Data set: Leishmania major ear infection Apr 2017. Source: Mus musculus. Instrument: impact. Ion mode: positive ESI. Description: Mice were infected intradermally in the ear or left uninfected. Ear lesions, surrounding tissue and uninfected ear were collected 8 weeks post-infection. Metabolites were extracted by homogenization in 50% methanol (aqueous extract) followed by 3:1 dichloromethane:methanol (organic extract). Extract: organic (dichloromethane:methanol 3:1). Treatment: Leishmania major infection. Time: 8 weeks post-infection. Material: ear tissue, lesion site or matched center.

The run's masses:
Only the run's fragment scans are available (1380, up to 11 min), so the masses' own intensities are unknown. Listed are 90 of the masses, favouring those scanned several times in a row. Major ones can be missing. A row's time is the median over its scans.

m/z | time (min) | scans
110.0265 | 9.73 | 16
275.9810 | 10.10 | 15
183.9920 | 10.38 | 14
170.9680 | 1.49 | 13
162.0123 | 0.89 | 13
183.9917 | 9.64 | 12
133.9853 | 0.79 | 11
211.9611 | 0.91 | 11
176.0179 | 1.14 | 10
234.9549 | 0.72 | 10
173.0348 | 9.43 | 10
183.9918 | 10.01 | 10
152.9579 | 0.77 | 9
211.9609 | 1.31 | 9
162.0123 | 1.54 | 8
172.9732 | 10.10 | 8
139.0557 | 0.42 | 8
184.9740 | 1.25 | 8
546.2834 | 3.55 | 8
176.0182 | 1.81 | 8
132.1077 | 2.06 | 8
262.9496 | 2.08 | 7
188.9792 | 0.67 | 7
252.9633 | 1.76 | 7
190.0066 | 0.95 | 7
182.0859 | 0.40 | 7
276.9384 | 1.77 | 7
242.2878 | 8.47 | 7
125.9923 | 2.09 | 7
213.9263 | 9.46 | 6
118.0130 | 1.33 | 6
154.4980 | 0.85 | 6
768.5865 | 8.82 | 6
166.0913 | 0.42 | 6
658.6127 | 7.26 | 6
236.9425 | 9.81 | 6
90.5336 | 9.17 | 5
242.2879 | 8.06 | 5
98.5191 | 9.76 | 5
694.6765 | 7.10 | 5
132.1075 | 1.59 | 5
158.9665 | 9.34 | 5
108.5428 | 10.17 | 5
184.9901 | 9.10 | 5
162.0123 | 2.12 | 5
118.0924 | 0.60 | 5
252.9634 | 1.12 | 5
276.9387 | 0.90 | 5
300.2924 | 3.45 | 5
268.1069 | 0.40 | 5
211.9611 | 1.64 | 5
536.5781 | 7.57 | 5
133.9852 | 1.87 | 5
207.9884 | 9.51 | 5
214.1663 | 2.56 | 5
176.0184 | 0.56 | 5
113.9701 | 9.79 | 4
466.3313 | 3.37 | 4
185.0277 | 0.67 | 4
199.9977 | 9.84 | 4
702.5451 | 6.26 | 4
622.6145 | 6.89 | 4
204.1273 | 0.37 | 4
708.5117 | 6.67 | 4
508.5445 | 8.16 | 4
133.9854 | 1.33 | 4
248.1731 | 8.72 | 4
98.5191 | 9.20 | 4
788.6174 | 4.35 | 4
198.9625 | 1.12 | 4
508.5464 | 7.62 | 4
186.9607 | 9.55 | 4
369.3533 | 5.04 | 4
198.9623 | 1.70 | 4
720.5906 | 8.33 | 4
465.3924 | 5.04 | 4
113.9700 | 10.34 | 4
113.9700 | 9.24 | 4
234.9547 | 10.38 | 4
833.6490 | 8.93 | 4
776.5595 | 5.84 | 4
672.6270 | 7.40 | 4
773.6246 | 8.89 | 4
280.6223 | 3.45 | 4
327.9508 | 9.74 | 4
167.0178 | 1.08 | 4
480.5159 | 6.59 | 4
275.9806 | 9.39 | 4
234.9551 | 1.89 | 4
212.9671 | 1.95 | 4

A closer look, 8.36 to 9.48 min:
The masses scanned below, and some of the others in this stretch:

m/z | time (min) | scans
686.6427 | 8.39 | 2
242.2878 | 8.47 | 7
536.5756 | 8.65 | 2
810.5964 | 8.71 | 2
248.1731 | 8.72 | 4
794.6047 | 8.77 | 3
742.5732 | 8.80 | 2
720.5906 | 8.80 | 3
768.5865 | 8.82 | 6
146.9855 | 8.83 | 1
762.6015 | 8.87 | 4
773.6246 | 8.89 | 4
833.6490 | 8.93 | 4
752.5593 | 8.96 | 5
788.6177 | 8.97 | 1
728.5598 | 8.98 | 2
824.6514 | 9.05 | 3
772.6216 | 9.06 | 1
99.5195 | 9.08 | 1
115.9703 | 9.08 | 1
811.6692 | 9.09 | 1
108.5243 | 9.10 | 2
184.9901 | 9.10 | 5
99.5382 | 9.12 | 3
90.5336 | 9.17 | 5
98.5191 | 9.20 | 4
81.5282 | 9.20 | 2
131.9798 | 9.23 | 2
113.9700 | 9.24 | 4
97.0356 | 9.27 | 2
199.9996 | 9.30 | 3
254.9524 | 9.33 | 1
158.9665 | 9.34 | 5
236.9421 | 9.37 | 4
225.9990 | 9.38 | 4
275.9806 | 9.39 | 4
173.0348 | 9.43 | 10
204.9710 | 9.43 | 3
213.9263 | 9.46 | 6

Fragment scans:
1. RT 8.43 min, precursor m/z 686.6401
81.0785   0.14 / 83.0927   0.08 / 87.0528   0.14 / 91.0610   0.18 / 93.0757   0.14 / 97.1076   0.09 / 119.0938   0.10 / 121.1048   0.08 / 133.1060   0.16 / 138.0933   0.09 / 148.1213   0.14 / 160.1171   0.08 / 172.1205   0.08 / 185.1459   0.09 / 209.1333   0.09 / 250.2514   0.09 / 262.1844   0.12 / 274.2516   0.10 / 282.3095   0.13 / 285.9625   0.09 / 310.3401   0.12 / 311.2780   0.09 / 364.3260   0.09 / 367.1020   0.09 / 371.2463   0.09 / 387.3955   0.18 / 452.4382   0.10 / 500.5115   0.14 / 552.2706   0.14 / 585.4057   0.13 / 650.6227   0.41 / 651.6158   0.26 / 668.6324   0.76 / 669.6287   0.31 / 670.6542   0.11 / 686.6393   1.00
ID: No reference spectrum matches. No confident formula. Neutral losses: H2O to 668.6324, 2 H2O to 650.6227.

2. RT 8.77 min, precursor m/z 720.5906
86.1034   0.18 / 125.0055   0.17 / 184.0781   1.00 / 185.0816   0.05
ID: Lipid PC O-32:0 (C40H82NO7P, [M+H]+); chains and positions are not fixed.
Peak formulas, by exact mass: 184.0781 C12H10NO+

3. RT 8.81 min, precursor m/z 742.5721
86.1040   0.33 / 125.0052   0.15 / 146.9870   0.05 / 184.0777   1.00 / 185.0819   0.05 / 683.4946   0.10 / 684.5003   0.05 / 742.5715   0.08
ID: Appears at about the same time as scan 2, and together they fit one molecule, C40H82NO7P, as [M+H]+ there and [M+Na]+ here. The ion is then C40H82NNaO7P+.
Peak formulas, by exact mass: 184.0777 C12H10NO+ | 684.5003 C36H72NNaO7P+ (loss of C4H10) | 742.5715 precursor

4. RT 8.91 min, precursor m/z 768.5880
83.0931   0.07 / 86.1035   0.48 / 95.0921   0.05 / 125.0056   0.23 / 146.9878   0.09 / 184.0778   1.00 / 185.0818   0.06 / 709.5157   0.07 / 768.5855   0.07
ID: Likely the lipid PC O-36:4 (C44H82NO7P, [M+H]+).
Peak formulas, by exact mass: 184.0778 C12H10NO+ | 709.5157 C41H74O7P+ (loss of C3H9N) | 768.5855 precursor

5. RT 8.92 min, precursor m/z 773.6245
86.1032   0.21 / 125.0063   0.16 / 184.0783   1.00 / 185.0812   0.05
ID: Lipid PC O-36:2 (C44H86NO7P, [M+H]+); chains and positions are not fixed. What was isolated is the M+1 isotope of that ion.

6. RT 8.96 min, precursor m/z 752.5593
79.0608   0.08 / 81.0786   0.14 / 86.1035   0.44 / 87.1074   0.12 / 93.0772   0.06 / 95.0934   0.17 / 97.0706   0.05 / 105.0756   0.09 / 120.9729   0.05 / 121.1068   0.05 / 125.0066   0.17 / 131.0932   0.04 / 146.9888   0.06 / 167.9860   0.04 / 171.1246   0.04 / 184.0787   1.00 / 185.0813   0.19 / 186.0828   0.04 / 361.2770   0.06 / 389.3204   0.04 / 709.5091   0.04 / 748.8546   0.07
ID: Ion formula probably C43H79NO7P+. Some main peaks are unassigned, so the spectrum may be mixed.

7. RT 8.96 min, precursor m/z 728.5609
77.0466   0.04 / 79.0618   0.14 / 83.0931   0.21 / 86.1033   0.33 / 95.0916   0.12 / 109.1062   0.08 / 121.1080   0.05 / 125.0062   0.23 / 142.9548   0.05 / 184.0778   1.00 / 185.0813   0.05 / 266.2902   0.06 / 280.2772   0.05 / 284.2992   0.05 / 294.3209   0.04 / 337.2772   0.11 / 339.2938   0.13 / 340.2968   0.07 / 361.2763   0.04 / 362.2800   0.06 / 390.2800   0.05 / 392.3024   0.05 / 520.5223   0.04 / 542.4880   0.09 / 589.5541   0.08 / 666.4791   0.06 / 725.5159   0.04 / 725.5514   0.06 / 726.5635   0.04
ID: Ion formula probably C41H79NO7P+.
Peak formulas, by exact mass: 142.9548 C4O4P+ | 184.0778 C12H10NO+ | 337.2772 C21H37O3+ | 361.2763 C23H37O3+

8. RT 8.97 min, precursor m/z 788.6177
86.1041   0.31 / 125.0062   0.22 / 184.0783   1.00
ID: Lipid PC 36:1 (C44H86NO8P, [M+H]+); chains and positions are not fixed.
Peak formulas, by exact mass: 184.0783 C12H10NO+

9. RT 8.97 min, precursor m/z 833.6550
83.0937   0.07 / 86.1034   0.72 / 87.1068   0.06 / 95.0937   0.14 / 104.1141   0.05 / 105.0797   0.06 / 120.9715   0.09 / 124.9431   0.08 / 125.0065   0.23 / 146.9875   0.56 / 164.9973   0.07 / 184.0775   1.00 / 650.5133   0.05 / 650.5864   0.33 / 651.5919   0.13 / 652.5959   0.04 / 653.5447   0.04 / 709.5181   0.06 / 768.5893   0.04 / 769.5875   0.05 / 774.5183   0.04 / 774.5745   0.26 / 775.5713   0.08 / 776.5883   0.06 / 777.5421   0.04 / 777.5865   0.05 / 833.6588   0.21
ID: Ion formula probably C47H91N2NaO6P+.
Peak formulas, by exact mass: 184.0775 C12H10NO+ | 774.5745 C44H82NNaO6P+ (loss of C3H9N) | 775.5713 C43H81N2NaO6P+ (loss of C4H10) | 777.5865 C43H83N2NaO6P+ (loss of C4H8) | 833.6588 precursor

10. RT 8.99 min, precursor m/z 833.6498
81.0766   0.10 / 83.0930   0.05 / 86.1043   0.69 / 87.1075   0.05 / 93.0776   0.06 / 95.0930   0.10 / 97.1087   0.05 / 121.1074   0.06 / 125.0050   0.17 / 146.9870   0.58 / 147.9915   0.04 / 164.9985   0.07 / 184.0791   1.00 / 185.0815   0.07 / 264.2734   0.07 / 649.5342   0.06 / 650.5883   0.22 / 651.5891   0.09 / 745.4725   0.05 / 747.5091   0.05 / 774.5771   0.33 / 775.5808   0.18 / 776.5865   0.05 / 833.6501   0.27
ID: Ion formula probably C47H91N2NaO6P+.

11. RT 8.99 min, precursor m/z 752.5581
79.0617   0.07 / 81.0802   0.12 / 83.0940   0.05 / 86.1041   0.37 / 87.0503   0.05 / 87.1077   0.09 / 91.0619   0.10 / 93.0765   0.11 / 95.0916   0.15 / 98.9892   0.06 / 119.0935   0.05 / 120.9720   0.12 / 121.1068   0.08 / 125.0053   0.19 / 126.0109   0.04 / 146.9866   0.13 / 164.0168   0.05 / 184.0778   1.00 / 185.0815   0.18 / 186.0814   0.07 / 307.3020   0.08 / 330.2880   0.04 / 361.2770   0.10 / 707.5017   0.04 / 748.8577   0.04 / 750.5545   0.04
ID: C43H79NO7P+; most likely C43H78NO7P as [M+H]+. No structure assigned. Likely class: Glycerophospholipids.
Peak formulas, by exact mass: 184.0778 C12H10NO+ | 307.3020 C21H39O+ | 361.2770 C23H37O3+ | 707.5017 C41H72O7P+ (loss of C2H7N)

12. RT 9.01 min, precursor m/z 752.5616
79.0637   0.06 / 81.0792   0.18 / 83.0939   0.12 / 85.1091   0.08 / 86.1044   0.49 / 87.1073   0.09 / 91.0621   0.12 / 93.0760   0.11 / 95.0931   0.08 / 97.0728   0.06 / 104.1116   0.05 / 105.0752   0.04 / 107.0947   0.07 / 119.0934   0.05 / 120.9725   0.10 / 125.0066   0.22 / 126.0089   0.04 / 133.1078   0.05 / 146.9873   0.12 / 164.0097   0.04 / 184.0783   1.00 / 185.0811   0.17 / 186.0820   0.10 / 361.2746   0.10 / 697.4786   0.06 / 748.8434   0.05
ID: C43H79NO7P+; most likely C43H78NO7P as [M+H]+. No structure assigned. Likely class: Glycerophospholipids.
Peak formulas, by exact mass: 184.0783 C12H10NO+ | 361.2746 C23H37O3+

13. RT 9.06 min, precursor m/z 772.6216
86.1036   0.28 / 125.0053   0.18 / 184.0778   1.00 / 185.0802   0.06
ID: C44H87NO7P+; most likely C44H86NO7P as [M+H]+. No structure assigned. Likely class: Glycerophospholipids. A better scan would help confirm this.
Peak formulas, by exact mass: 184.0778 C12H10NO+

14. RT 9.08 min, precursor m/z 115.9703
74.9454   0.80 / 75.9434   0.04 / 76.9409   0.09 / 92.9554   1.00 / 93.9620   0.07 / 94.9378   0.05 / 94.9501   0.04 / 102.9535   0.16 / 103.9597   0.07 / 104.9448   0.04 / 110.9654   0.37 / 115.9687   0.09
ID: Reads as inorganic or metal-containing ion.

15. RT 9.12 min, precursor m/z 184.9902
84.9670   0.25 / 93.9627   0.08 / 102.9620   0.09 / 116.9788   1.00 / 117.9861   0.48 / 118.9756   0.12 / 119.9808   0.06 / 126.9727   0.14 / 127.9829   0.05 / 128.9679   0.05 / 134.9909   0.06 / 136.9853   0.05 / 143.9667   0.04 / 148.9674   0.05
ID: Reads as inorganic or metal-containing ion.

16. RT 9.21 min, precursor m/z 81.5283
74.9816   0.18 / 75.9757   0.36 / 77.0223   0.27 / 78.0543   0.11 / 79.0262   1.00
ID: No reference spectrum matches. No confident formula.

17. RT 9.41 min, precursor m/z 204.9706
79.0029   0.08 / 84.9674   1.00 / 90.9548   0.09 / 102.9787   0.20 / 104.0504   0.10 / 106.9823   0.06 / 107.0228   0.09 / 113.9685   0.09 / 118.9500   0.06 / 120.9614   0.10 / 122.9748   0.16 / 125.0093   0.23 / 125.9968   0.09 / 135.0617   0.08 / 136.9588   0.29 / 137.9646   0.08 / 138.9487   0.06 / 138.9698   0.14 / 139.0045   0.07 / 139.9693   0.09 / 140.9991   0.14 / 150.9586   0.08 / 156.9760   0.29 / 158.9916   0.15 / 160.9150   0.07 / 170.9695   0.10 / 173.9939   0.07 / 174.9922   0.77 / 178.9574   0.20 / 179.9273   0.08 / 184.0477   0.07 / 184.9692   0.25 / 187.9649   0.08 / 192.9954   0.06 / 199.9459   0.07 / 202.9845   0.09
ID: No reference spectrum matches. No confident formula.

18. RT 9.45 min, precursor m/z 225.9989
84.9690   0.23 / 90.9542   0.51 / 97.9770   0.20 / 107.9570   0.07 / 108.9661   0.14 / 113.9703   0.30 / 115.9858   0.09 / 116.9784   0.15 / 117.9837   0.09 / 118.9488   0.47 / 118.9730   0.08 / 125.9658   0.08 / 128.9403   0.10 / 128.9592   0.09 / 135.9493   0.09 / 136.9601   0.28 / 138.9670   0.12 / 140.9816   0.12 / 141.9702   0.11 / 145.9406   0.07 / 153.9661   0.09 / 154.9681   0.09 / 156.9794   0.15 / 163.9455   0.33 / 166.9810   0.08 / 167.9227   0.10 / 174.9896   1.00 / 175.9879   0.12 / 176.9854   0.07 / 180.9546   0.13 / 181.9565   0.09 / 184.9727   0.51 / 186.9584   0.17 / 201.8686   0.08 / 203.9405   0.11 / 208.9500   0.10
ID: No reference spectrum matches. Ranked ion formulas (unconfirmed): C9H8NO2S2+, score 0.79. Top candidate: [M+H]+ of C9H7NO2S2. Under C9H8NO2S2+: peaks explained: 184.9727 C7H5O2S2+, 156.9794 C6H5OS2+, 125.9658 C4NO2S+, 107.9570 CH2NOS2+.

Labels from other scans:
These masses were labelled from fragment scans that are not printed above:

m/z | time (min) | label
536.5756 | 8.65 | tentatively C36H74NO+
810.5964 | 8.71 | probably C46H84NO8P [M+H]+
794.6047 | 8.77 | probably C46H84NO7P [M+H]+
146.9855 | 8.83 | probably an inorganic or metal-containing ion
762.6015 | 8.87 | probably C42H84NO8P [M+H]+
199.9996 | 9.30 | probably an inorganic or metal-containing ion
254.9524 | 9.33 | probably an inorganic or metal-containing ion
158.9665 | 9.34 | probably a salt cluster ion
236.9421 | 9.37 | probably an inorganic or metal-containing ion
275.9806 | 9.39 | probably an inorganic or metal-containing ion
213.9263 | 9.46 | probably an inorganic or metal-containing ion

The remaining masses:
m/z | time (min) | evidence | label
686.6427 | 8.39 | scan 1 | unknown
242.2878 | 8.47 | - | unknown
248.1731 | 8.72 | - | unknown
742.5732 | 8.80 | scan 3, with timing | probably [M+Na]+ of the molecule that gives 720.5906 (PC O-32:0)
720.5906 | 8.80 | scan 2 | PC O-32:0, C40H82NO7P [M+H]+
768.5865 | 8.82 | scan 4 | likely PC O-36:4, C44H82NO7P [M+H]+
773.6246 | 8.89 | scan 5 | perhaps an isotope peak of C44H87NO7P+
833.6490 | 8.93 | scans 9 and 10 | tentatively C47H91N2NaO6P+
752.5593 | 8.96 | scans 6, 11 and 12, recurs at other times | probably C43H78NO7P [M+H]+ (perhaps background, or a peak's tail)
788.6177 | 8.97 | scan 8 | PC 36:1, C44H86NO8P [M+H]+
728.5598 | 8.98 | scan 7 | tentatively C41H79NO7P+
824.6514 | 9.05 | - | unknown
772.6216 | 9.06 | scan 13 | probably C44H86NO7P [M+H]+
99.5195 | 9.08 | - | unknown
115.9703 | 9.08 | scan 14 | probably an inorganic or metal-containing ion
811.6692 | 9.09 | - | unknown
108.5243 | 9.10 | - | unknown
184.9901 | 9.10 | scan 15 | probably an inorganic or metal-containing ion
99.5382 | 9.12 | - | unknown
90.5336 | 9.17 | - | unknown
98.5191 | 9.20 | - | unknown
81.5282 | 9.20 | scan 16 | unknown
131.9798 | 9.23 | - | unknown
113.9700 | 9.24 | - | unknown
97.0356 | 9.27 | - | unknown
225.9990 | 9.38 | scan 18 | unknown
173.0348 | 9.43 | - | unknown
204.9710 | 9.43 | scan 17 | unknown

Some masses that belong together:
- At 8.80 min, 2 masses probably come from one molecule, PC O-32:0 (C40H82NO7P): 720.5906 [M+H]+ and 742.5732 [M+Na]+.